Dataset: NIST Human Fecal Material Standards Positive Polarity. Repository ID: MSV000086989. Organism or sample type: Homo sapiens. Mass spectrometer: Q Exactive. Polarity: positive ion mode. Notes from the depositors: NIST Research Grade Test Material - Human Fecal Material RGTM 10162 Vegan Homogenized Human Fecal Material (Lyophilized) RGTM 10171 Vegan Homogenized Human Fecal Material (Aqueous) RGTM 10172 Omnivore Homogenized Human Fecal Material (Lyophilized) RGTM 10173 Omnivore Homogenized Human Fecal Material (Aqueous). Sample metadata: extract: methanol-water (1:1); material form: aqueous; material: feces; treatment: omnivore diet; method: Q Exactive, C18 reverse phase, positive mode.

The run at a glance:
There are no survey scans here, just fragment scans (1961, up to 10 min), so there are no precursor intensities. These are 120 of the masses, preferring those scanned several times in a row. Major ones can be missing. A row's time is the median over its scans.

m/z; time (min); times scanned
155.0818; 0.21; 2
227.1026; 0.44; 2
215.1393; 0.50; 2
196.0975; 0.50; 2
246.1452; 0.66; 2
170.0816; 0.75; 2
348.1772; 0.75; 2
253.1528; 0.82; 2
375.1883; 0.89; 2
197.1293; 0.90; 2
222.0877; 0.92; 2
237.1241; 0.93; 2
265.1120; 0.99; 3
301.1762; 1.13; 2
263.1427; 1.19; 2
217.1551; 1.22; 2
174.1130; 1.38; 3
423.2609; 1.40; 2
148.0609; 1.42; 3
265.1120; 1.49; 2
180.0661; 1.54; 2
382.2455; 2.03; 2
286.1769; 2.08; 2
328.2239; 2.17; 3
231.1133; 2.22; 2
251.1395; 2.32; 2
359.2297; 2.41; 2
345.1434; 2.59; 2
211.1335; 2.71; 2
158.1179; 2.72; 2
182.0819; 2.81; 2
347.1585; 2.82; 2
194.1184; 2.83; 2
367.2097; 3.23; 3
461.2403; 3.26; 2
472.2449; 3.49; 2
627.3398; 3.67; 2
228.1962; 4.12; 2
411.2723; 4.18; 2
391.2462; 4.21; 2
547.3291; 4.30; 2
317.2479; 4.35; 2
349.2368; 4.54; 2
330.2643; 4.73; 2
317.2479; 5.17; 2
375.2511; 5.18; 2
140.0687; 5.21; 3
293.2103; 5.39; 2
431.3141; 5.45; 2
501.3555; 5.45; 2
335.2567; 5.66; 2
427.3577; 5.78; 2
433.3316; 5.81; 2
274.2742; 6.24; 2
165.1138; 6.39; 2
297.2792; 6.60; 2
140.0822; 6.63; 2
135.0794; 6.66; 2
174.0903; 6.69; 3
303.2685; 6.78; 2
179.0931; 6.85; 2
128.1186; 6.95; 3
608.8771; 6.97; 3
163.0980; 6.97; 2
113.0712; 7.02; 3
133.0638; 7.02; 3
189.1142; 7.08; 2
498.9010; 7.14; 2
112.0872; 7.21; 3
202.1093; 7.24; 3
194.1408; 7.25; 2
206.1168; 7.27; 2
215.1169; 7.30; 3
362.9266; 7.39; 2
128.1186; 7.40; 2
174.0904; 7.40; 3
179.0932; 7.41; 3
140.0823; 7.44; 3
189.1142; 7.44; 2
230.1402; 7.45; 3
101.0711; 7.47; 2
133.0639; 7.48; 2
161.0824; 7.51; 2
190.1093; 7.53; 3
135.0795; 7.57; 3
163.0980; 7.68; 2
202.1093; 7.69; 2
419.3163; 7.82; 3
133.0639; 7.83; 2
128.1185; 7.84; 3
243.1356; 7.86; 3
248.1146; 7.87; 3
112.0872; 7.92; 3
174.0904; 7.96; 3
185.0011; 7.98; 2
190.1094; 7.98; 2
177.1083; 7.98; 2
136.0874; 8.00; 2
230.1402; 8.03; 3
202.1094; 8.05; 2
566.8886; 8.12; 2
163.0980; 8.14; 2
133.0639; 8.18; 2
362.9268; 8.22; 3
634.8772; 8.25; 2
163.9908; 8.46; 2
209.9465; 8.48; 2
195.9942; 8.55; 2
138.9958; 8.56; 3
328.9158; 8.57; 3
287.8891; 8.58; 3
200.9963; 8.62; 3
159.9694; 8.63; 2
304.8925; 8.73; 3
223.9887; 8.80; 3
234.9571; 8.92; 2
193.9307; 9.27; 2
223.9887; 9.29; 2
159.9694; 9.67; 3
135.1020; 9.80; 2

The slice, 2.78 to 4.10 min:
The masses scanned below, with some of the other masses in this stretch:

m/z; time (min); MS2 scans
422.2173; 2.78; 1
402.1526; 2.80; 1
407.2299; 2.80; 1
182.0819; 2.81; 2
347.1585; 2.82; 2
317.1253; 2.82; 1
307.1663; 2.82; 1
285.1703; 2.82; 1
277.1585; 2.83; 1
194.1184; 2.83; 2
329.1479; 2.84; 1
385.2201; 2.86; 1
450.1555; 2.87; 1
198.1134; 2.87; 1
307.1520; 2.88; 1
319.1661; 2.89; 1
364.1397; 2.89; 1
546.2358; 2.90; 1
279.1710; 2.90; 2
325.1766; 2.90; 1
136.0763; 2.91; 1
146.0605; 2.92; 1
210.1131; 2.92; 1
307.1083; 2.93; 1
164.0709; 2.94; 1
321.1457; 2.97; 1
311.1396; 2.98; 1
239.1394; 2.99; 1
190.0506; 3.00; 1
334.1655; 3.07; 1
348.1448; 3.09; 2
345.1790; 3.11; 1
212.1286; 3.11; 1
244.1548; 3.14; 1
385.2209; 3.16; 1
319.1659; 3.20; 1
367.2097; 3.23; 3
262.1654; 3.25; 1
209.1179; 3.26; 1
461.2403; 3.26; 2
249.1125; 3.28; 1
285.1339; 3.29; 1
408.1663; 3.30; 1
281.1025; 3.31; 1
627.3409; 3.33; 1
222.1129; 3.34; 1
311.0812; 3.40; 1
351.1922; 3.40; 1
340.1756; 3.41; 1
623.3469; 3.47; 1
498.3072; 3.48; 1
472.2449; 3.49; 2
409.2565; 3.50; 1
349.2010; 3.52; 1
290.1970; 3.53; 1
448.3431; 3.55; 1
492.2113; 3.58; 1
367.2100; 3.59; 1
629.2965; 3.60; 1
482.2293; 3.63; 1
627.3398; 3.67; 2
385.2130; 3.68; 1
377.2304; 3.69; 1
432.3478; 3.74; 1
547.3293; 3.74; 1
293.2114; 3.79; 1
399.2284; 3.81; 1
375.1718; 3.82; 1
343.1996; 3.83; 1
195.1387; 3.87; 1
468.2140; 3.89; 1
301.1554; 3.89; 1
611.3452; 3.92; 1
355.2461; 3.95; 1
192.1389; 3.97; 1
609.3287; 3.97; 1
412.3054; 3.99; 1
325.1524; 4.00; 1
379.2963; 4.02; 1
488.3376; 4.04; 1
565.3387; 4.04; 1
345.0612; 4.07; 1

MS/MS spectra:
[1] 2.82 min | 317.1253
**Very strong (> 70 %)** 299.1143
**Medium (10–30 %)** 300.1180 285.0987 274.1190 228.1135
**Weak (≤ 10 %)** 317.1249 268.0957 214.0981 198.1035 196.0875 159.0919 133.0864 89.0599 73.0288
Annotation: Ion C15H17N4O4+, likely [M+H]+ of C15H16N4O4; structure open. Class: Pteridines and derivatives.
Peak assignments: 317.1249: C15H17N4O4+ precursor; 299.1143: C15H15N4O3+ (H2O lost); 285.0987: C14H13N4O3+ (CH4O lost); 274.1190: C14H16N3O3+ (HNCO lost); 228.1135: C13H14N3O+ (C2H3NO3 lost); 214.0981: C12H12N3O+; 198.1035: C12H12N3+

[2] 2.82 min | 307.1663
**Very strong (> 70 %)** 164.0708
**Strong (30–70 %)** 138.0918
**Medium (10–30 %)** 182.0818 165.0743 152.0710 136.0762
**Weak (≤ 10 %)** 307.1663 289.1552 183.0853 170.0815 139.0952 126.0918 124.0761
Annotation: The ion is C16H23N2O4+.
Peak assignments: 307.1663: C16H23N2O4+ precursor; 182.0818: C9H12NO3+; 164.0708: C9H10NO2+; 152.0710: C8H10NO2+; 138.0918: C8H12NO+; 136.0762: C8H10NO+; 126.0918: C7H12NO+

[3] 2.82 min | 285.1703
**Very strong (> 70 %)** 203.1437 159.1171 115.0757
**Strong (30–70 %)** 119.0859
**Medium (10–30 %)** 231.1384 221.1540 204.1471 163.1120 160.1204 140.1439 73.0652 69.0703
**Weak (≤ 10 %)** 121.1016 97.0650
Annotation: The ion is C15H25O5+.
Peak assignments: 231.1384: C15H19O2+ (3 H2O lost); 221.1540: C14H21O2+ (CH2O2 + H2O lost); 203.1437: C14H19O+; 163.1120: C11H15O+; 159.1171: C12H15+; 121.1016: C9H13+; 119.0859: C9H11+; 115.0757: C6H11O2+; 97.0650: C6H9O+; 73.0652: C4H9O+; 69.0703: C5H9+

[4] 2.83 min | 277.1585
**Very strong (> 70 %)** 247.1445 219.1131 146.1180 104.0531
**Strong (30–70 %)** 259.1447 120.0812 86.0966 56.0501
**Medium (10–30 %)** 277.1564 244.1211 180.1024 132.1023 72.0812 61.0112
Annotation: Ion C12H25N2O3S+, likely [M+H]+ of C12H24N2O3S; structure open. Class: Carboxylic acids and derivatives.
Peak assignments: 277.1564: C12H25N2O3S+ precursor; 180.1024: C10H14NO2+; 146.1180: C7H16NO2+; 132.1023: C6H14NO2+; 120.0812: C8H10N+; 104.0531: C4H10NS+; 86.0966: C5H12N+; 72.0812: C4H10N+; 61.0112: C2H5S+; 56.0501: C3H6N+

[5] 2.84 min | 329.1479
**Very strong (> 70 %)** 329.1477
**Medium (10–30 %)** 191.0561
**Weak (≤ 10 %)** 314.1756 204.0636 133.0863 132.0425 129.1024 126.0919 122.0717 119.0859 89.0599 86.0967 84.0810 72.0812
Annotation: The ion is C16H22N2NaO4+. This ion alone may not settle the call.
Peak assignments: 329.1477: C16H22N2NaO4+ precursor; 204.0636: C9H11NNaO3+; 191.0561: C8H10NNaO3+•; 132.0425: C6H7NNaO+; 129.1024: C6H13N2O+; 126.0919: C7H12NO+; 119.0859: C9H11+; 86.0967: C5H12N+; 84.0810: C5H10N+; 72.0812: C4H10N+

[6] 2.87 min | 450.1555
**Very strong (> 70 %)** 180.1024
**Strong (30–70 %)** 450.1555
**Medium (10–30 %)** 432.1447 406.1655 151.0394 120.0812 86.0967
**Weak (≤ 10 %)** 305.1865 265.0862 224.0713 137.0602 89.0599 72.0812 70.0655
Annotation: Ion formula probably C25H24NO7+.
Peak assignments: 450.1555: C25H24NO7+ precursor; 432.1447: C25H22NO6+ (H2O lost); 406.1655: C24H24NO5+ (CO2 lost); 265.0862: C17H13O3+; 224.0713: C14H10NO2+; 180.1024: C10H14NO2+; 151.0394: C8H7O3+; 137.0602: C8H9O2+; 120.0812: C8H10N+; 86.0967: C5H12N+; 72.0812: C4H10N+; 70.0655: C4H8N+

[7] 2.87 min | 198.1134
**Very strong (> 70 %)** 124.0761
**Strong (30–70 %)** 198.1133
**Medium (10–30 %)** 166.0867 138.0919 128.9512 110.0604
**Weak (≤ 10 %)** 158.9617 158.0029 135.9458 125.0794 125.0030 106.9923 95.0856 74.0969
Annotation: The ion is C10H16NO3+. May be an in-source fragment.
Peak assignments: 198.1133: C10H16NO3+ precursor; 166.0867: C9H12NO2+ (CH4O lost); 138.0919: C8H12NO+ (C2H4O2 lost); 124.0761: C7H10NO+ (C3H6O2 lost); 110.0604: C6H8NO+ (C4H8O2 lost); 95.0856: C7H11+; 74.0969: C4H12N+

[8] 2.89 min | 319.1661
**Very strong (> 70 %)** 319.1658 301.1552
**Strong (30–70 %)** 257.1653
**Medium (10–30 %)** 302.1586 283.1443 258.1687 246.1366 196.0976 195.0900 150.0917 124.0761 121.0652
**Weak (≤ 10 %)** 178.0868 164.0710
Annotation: Ion C17H23N2O4+, likely [M+H]+ of C17H22N2O4; structure open.
Peak assignments: 319.1658: C17H23N2O4+ precursor; 301.1552: C17H21N2O3+ (H2O lost); 283.1443: C17H19N2O2+ (2 H2O lost); 257.1653: C16H21N2O+ (CH2O3 lost); 246.1366: C14H18N2O2+•; 196.0976: C10H14NO3+; 195.0900: C10H13NO3+•; 178.0868: C10H12NO2+; 164.0710: C9H10NO2+; 150.0917: C9H12NO+; 124.0761: C7H10NO+; 121.0652: C8H9O+

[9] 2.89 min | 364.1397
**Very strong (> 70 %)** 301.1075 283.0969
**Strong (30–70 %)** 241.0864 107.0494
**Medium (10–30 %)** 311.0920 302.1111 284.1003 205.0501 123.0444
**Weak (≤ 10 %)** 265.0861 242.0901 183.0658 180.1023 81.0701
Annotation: Ion C18H22NO7+, likely [M+NH4]+ of C18H18O7; structure open.
Peak assignments: 311.0920: C18H15O5+ (2 H2O + NH3 lost); 301.1075: C17H17O5+ (CH5NO2 lost); 283.0969: C17H15O4+; 265.0861: C17H13O3+; 241.0864: C15H13O3+; 205.0501: C11H9O4+; 183.0658: C9H11O4+; 180.1023: C10H14NO2+; 123.0444: C7H7O2+; 107.0494: C7H7O+; 81.0701: C6H9+

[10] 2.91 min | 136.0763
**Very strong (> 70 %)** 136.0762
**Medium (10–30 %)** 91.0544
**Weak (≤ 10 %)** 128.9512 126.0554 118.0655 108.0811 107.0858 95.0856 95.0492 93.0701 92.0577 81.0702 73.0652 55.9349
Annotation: The ion is C8H10NO+.
Peak assignments: 136.0762: C8H10NO+ precursor; 118.0655: C8H8N+ (H2O lost); 108.0811: C7H10N+ (CO lost); 95.0492: C6H7O+ (C2H3N lost); 93.0701: C7H9+ (HNCO lost); 91.0544: C7H7+ (CH3NO lost); 81.0702: C6H9+ (C2HNO lost)

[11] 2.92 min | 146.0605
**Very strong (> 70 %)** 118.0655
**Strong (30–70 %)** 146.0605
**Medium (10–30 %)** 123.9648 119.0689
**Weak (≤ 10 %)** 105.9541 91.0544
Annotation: The ion is C9H8NO+.
Peak assignments: 146.0605: C9H8NO+ precursor; 118.0655: C8H8N+ (CO lost)

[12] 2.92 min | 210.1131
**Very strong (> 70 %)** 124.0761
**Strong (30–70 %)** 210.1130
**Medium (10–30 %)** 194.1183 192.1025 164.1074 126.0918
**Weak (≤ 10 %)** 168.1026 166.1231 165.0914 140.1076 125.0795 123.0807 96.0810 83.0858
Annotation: The ion is C11H16NO3+.
Peak assignments: 210.1130: C11H16NO3+ precursor; 192.1025: C11H14NO2+ (H2O lost); 166.1231: C10H16NO+ (CO2 lost); 165.0914: C10H13O2+ (CH3NO lost); 164.1074: C10H14NO+ (CH2O2 lost); 140.1076: C8H14NO+ (C3H2O2 lost); 126.0918: C7H12NO+ (C4H4O2 lost); 124.0761: C7H10NO+ (C4H6O2 lost); 123.0807: C8H11O+ (C3H5NO2 lost); 96.0810: C6H10N+; 83.0858: C6H11+

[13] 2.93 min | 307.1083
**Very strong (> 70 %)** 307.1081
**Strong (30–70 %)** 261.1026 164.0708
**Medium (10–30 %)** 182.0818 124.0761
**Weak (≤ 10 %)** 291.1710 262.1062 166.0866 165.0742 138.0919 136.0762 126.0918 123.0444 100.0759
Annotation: Ion formula probably C18H15N2O3+.
Peak assignments: 307.1081: C18H15N2O3+ precursor; 261.1026: C17H13N2O+ (CH2O2 lost); 164.0708: C9H10NO2+; 136.0762: C8H10NO+; 123.0444: C7H7O2+

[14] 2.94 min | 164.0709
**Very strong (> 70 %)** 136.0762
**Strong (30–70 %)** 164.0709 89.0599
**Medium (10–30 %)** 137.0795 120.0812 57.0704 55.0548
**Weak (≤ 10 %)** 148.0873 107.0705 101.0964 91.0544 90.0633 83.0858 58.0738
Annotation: The ion is C9H10NO2+.
Peak assignments: 164.0709: C9H10NO2+ precursor; 136.0762: C8H10NO+ (CO lost); 120.0812: C8H10N+ (CO2 lost); 55.0548: C4H7+

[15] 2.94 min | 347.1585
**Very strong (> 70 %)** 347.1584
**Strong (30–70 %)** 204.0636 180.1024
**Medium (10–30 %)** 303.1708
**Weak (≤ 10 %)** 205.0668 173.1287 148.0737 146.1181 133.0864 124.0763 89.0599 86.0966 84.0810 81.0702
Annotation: The ion is C16H24N2NaO5+. This ion alone may not settle the call.
Peak assignments: 347.1584: C16H24N2NaO5+ precursor; 204.0636: C9H11NNaO3+; 180.1024: C10H14NO2+; 173.1287: C8H17N2O2+; 148.0737: C7H11NNaO+; 146.1181: C7H16NO2+; 133.0864: C6H13O3+; 124.0763: C7H10NO+; 89.0599: C4H9O2+; 86.0966: C5H12N+; 84.0810: C5H10N+; 81.0702: C6H9+

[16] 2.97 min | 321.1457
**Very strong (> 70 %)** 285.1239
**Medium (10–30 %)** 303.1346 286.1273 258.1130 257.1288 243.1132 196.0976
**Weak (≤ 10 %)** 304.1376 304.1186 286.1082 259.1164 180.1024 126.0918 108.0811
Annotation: Ion C16H21N2O5+, likely [M+H]+ of C16H20N2O5; structure open.
Peak assignments: 304.1186: C16H18NO5+ (NH3 lost); 303.1346: C16H19N2O4+ (H2O lost); 285.1239: C16H17N2O3+ (2 H2O lost); 258.1130: C15H16NO3+ (CH5NO2 lost); 257.1288: C15H17N2O2+ (CH2O2 + H2O lost); 243.1132: C14H15N2O2+ (C2H6O3 lost); 196.0976: C10H14NO3+; 180.1024: C10H14NO2+

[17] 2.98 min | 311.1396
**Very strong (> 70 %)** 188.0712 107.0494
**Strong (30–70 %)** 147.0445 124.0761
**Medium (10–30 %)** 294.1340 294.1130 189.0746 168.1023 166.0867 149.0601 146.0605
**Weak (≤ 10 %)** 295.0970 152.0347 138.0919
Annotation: Ion C18H19N2O3+, likely [M+H]+ of C18H18N2O3; structure open.
Structure candidates for C18H18N2O3 [M+H]+, most likely first: O=C(O)C(Cc1c[nH]c2ccccc12)NCc1ccc(O)cc1: 0.10; O=C(O)C(Cc1c[nH]c2ccccc12)NCc1ccccc1O: 0.03; none of these: 0.87
Peak assignments: 294.1130: C18H16NO3+ (NH3 lost); 188.0712: C11H10NO2+; 168.1023: C9H14NO2+; 166.0867: C9H12NO2+; 152.0347: C7H6NO3+; 149.0601: C9H9O2+; 147.0445: C9H7O2+; 146.0605: C9H8NO+; 138.0919: C8H12NO+; 124.0761: C7H10NO+; 107.0494: C7H7O+

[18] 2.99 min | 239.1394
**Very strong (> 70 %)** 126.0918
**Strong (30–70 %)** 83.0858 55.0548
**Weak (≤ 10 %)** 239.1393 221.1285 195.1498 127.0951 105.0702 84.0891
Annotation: The ion is C12H19N2O3+.
Peak assignments: 239.1393: C12H19N2O3+ precursor; 126.0918: C7H12NO+; 83.0858: C6H11+; 55.0548: C4H7+

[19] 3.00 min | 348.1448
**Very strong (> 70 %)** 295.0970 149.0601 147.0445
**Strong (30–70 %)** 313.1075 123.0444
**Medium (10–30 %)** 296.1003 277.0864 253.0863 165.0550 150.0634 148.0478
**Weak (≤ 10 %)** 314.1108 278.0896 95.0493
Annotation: Ion C18H22NO6+, likely [M+NH4]+ of C18H18O6; structure open.
Structure candidates for C18H18O6 [M+NH4]+, most likely first: O=C(O)CC(c1cccc(O)c1)C(CC(=O)O)c1cccc(O)c1 (in silico): 0.12; O=C(O)CCc1ccc(Oc2cc(CCC(=O)O)ccc2O)cc1: 0.04; none of these: 0.84
Peak assignments: 313.1075: C18H17O5+ (H2O + NH3 lost); 295.0970: C18H15O4+ (2 H2O + NH3 lost); 277.0864: C18H13O3+; 253.0863: C16H13O3+; 165.0550: C9H9O3+; 149.0601: C9H9O2+; 147.0445: C9H7O2+; 123.0444: C7H7O2+; 95.0493: C6H7O+

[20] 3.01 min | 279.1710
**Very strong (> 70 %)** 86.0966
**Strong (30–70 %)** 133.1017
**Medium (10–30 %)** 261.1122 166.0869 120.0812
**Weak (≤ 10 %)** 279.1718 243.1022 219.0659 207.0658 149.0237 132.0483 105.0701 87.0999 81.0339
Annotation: Ion C15H23N2O3+, likely [M+H]+ of C15H22N2O3; structure open.
Structure candidates for C15H22N2O3 [M+H]+, most likely first: H-Leu-Phe-OH, CC(C)CC(N)C(=O)NC(Cc1ccccc1)C(=O)O: 0.17; H-Ile-Phe, CCC(C)C(N)C(=O)NC(Cc1ccccc1)C(=O)O: 0.13; none of these: 0.70
Peak assignments: 279.1718: C15H23N2O3+ precursor; 166.0869: C9H12NO2+; 149.0237: C8H5O3+; 133.1017: C10H13+; 120.0812: C8H10N+; 105.0701: C8H9+; 86.0966: C5H12N+

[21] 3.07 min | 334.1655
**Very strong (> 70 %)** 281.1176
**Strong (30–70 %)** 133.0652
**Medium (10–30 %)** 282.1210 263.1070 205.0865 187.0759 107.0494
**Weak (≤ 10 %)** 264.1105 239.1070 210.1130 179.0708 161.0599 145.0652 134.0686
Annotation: Ion C18H24NO5+, likely [M+NH4]+ of C18H20O5; structure open.
Peak assignments: 281.1176: C18H17O3+ (2 H2O + NH3 lost); 263.1070: C18H15O2+; 239.1070: C16H15O2+; 205.0865: C12H13O3+; 187.0759: C12H11O2+; 161.0599: C10H9O2+; 145.0652: C10H9O+; 133.0652: C9H9O+; 107.0494: C7H7O+

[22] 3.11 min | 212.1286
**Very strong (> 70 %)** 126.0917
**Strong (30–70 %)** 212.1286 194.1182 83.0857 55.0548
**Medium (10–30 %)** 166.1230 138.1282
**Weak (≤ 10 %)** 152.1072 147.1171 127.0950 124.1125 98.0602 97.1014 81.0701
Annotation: The ion is C11H18NO3+.
Peak assignments: 212.1286: C11H18NO3+ precursor; 194.1182: C11H16NO2+ (H2O lost); 166.1230: C10H16NO+ (CH2O2 lost); 152.1072: C9H14NO+ (C2H4O2 lost); 138.1282: C9H16N+ (C2H2O3 lost); 126.0917: C7H12NO+ (C4H6O2 lost); 124.1125: C8H14N+ (C3H4O3 lost); 98.0602: C5H8NO+; 97.1014: C7H13+; 83.0857: C6H11+; 81.0701: C6H9+; 55.0548: C4H7+

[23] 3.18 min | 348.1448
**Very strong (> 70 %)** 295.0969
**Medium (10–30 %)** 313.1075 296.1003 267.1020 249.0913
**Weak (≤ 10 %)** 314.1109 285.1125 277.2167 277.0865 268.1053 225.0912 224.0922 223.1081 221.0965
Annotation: Ion C18H22NO6+, likely [M+NH4]+ of C18H18O6; structure open.
Structure candidates for C18H18O6 [M+NH4]+, most likely first: O=C(O)CCc1ccc(O)c(-c2cc(CCC(=O)O)ccc2O)c1: 0.21; 2,2-bis(3-hydroxyphenyl)hexanedioic acid, O=C(O)CCCC(C(=O)O)(c1cccc(O)c1)c1cccc(O)c1: 0.05; none of these: 0.74
Peak assignments: 313.1075: C18H17O5+ (H2O + NH3 lost); 295.0969: C18H15O4+ (2 H2O + NH3 lost); 267.1020: C17H15O3+; 249.0913: C17H13O2+; 221.0965: C16H13O+

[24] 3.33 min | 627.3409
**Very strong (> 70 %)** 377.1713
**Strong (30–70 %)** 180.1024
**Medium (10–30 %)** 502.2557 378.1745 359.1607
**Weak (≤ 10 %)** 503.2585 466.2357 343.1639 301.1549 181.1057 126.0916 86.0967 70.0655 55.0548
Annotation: Ion C33H47N4O8+, likely [M+H]+ of C33H46N4O8; structure open. Class: Tetrapyrroles and derivatives.
Peak assignments: 502.2557: C26H36N3O7+; 466.2357: C26H32N3O5+; 377.1713: C19H25N2O6+; 359.1607: C19H23N2O5+; 301.1549: C17H21N2O3+; 180.1024: C10H14NO2+; 126.0916: C7H12NO+; 86.0967: C5H12N+; 70.0655: C4H8N+; 55.0548: C4H7+

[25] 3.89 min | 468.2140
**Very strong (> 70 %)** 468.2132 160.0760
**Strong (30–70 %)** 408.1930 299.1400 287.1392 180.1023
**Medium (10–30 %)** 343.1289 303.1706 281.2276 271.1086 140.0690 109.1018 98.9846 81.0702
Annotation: Ion C25H30N3O6+, likely [M+H]+ of C25H29N3O6; structure open. Class: Tetrapyrroles and derivatives.
Peak assignments: 468.2132: C25H30N3O6+ precursor; 408.1930: C23H26N3O4+ (C2H4O2 lost); 343.1289: C18H19N2O5+; 303.1706: C17H23N2O3+; 299.1400: C17H19N2O3+; 287.1392: C16H19N2O3+; 271.1086: C15H15N2O3+; 180.1023: C10H14NO2+; 160.0760: C10H10NO+; 109.1018: C8H13+; 81.0702: C6H9+

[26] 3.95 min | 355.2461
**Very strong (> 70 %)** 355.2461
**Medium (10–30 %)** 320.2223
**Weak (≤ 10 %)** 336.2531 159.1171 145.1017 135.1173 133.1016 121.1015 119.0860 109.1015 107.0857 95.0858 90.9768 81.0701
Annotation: Ion C18H36NaO5+, likely [M+Na]+ of C18H36O5; structure open. Class: Fatty Acyls. This ion alone may not settle the call.
Peak assignments: 355.2461: C18H36NaO5+ precursor; 159.1171: C12H15+; 145.1017: C11H13+; 135.1173: C10H15+; 133.1016: C10H13+; 121.1015: C9H13+; 119.0860: C9H11+; 109.1015: C8H13+; 107.0857: C8H11+; 95.0858: C7H11+; 81.0701: C6H9+

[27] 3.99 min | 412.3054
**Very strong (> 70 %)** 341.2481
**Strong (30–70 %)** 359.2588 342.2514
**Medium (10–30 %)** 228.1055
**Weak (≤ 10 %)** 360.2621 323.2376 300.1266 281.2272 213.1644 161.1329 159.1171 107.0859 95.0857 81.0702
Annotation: [M+NH4]+ of C23H38O5; best candidate, uncertain: Norcholic acid, CC(CC(=O)O)C1CCC2C3C(O)CC4CC(O)CCC4(C)C3CC(O)C12C. Class: Steroids and steroid derivatives.
Structure candidates for C23H38O5 [M+NH4]+, most likely first: Norcholic acid, CC(CC(=O)O)C1CCC2C3C(O)CC4CC(O)CCC4(C)C3CC(O)C12C: 0.52; CC(CCC(=O)O)C1CCC2C1C(O)CC1C2C(O)CC2CC(O)CCC21C: 0.08; CC(CCC(=O)O)C1CCC2C3C(O)CC4CC(O)CCC4C3CC(O)C12C: 0.05; Noravicholic acid, CC(CC(=O)O)C1C(O)CC2C3C(O)CC4CC(O)CCC4(C)C3CCC21C: 0.04; CC(CCC(=O)O)C1C(O)CC2C1CCC1C2C(O)CC2CC(O)CCC21C: 0.04; none of these: 0.27
Peak assignments: 359.2588: C23H35O3+ (2 H2O + NH3 lost); 341.2481: C23H33O2+; 323.2376: C23H31O+; 281.2272: C21H29+; 213.1644: C16H21+; 161.1329: C12H17+; 159.1171: C12H15+; 107.0859: C8H11+; 95.0857: C7H11+; 81.0702: C6H9+

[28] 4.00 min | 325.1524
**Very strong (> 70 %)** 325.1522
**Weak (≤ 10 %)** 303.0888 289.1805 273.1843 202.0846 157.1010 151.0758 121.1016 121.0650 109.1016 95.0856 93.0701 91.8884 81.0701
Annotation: Ion C17H22N2NaO3+, likely [M+Na]+ of C17H22N2O3; structure open. This ion alone may not settle the call.
Peak assignments: 325.1522: C17H22N2NaO3+ precursor; 202.0846: C10H13NNaO2+; 157.1010: C12H13+; 151.0758: C9H11O2+; 121.1016: C9H13+; 121.0650: C8H9O+; 109.1016: C8H13+; 95.0856: C7H11+; 93.0701: C7H9+; 81.0701: C6H9+

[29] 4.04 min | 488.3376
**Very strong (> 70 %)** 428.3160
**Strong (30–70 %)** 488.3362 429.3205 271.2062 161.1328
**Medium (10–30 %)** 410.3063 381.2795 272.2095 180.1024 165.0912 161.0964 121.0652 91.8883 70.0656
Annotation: Ion formula probably C29H46NO5+.
Peak assignments: 488.3362: C29H46NO5+ precursor; 428.3160: C27H42NO3+ (C2H4O2 lost); 410.3063: C27H40NO2+ (C2H6O3 lost); 381.2795: C26H37O2+; 271.2062: C19H27O+; 180.1024: C10H14NO2+; 165.0912: C10H13O2+; 161.1328: C12H17+; 161.0964: C11H13O+; 121.0652: C8H9O+; 70.0656: C4H8N+

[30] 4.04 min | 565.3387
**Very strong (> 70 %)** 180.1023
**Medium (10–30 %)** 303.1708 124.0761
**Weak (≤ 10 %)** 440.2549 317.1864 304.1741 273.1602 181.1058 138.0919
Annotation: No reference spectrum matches. Formula candidates: C32H45N4O5+ 0.11. By mass alone: 124.0761 C7H10NO+.

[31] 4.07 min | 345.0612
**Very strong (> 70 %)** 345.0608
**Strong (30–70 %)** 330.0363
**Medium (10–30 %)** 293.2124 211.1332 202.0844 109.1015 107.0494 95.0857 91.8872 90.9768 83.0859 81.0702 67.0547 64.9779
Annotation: The ion is C17H13O8+. A better scan would help confirm this.

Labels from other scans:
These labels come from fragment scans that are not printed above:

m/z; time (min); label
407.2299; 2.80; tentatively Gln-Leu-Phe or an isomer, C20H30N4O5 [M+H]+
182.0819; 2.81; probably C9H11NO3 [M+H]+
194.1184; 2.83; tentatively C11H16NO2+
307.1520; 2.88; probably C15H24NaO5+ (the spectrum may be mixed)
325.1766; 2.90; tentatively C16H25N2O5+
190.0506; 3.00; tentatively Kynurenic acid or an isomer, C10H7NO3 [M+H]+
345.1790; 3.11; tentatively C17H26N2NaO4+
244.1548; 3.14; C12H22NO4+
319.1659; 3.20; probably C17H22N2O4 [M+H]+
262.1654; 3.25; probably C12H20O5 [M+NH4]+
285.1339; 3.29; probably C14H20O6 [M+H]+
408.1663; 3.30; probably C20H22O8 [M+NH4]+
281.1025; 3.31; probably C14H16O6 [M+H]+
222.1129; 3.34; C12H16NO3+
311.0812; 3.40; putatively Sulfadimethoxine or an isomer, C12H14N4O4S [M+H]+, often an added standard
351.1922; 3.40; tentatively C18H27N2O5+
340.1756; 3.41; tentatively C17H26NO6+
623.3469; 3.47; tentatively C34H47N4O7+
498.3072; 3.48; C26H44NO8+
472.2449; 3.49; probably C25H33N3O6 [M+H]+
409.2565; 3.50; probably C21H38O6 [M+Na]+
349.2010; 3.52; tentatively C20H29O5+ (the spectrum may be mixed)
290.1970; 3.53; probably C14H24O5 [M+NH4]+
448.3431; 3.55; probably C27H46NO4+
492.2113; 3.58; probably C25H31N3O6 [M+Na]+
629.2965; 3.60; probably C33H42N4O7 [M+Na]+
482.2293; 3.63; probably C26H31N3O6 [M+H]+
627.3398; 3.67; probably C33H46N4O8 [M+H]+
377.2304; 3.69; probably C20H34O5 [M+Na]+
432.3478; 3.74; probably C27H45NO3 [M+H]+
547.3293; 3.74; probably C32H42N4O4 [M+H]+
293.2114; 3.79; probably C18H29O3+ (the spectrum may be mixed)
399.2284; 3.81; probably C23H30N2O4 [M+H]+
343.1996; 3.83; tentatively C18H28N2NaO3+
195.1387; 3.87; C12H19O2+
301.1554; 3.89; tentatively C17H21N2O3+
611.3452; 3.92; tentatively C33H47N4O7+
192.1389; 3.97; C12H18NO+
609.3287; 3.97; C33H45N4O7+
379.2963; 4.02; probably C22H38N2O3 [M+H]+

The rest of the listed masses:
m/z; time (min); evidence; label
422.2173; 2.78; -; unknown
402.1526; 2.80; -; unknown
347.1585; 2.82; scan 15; probably C16H24N2NaO5+
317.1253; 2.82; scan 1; probably C15H16N4O4 [M+H]+
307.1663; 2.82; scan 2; C16H23N2O4+
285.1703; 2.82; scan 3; C15H25O5+
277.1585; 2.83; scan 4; probably C12H24N2O3S [M+H]+
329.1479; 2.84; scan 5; probably C16H22N2NaO4+
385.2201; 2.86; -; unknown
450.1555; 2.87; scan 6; tentatively C25H24NO7+
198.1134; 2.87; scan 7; C10H16NO3+
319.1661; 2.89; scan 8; probably C17H22N2O4 [M+H]+
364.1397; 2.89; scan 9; probably C18H18O7 [M+NH4]+
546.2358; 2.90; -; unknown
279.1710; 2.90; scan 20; probably C15H22N2O3 [M+H]+
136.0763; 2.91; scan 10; C8H10NO+
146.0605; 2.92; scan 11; C9H8NO+
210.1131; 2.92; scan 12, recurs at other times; C11H16NO3+ (perhaps background, or a peak's tail)
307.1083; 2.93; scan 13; tentatively C18H15N2O3+
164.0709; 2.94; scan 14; C9H10NO2+
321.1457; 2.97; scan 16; probably C16H20N2O5 [M+H]+
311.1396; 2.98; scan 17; probably C18H18N2O3 [M+H]+
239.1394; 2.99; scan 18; C12H19N2O3+
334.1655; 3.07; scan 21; probably C18H20O5 [M+NH4]+
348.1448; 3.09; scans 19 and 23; probably C18H18O6 [M+NH4]+
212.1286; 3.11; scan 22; C11H18NO3+
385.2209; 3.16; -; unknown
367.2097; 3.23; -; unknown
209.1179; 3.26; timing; probably [M+H-2H2O]+ of the molecule that gives 262.1654 (C12H20O5)
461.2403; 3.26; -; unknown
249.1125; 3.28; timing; probably [M+H-2H2O]+ of the molecule that gives 285.1339 (C14H20O6)
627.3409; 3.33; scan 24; probably C33H46N4O8 [M+H]+
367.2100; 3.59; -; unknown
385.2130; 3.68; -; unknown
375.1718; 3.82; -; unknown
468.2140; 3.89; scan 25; probably C25H29N3O6 [M+H]+
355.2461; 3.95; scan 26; probably C18H36O5 [M+Na]+
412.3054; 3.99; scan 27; tentatively Norcholic acid, C23H38O5 [M+NH4]+
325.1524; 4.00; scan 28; probably C17H22N2O3 [M+Na]+
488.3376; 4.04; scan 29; tentatively C29H46NO5+
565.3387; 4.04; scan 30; unknown
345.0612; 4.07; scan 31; probably C17H13O8+

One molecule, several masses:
- At 3.25 min, 2 masses probably come from one molecule, C12H20O5: 262.1654 [M+NH4]+ and 209.1179 [M+H-2H2O]+.
- At 3.29 min, 2 masses probably come from one molecule, C14H20O6: 285.1339 [M+H]+ and 249.1125 [M+H-2H2O]+.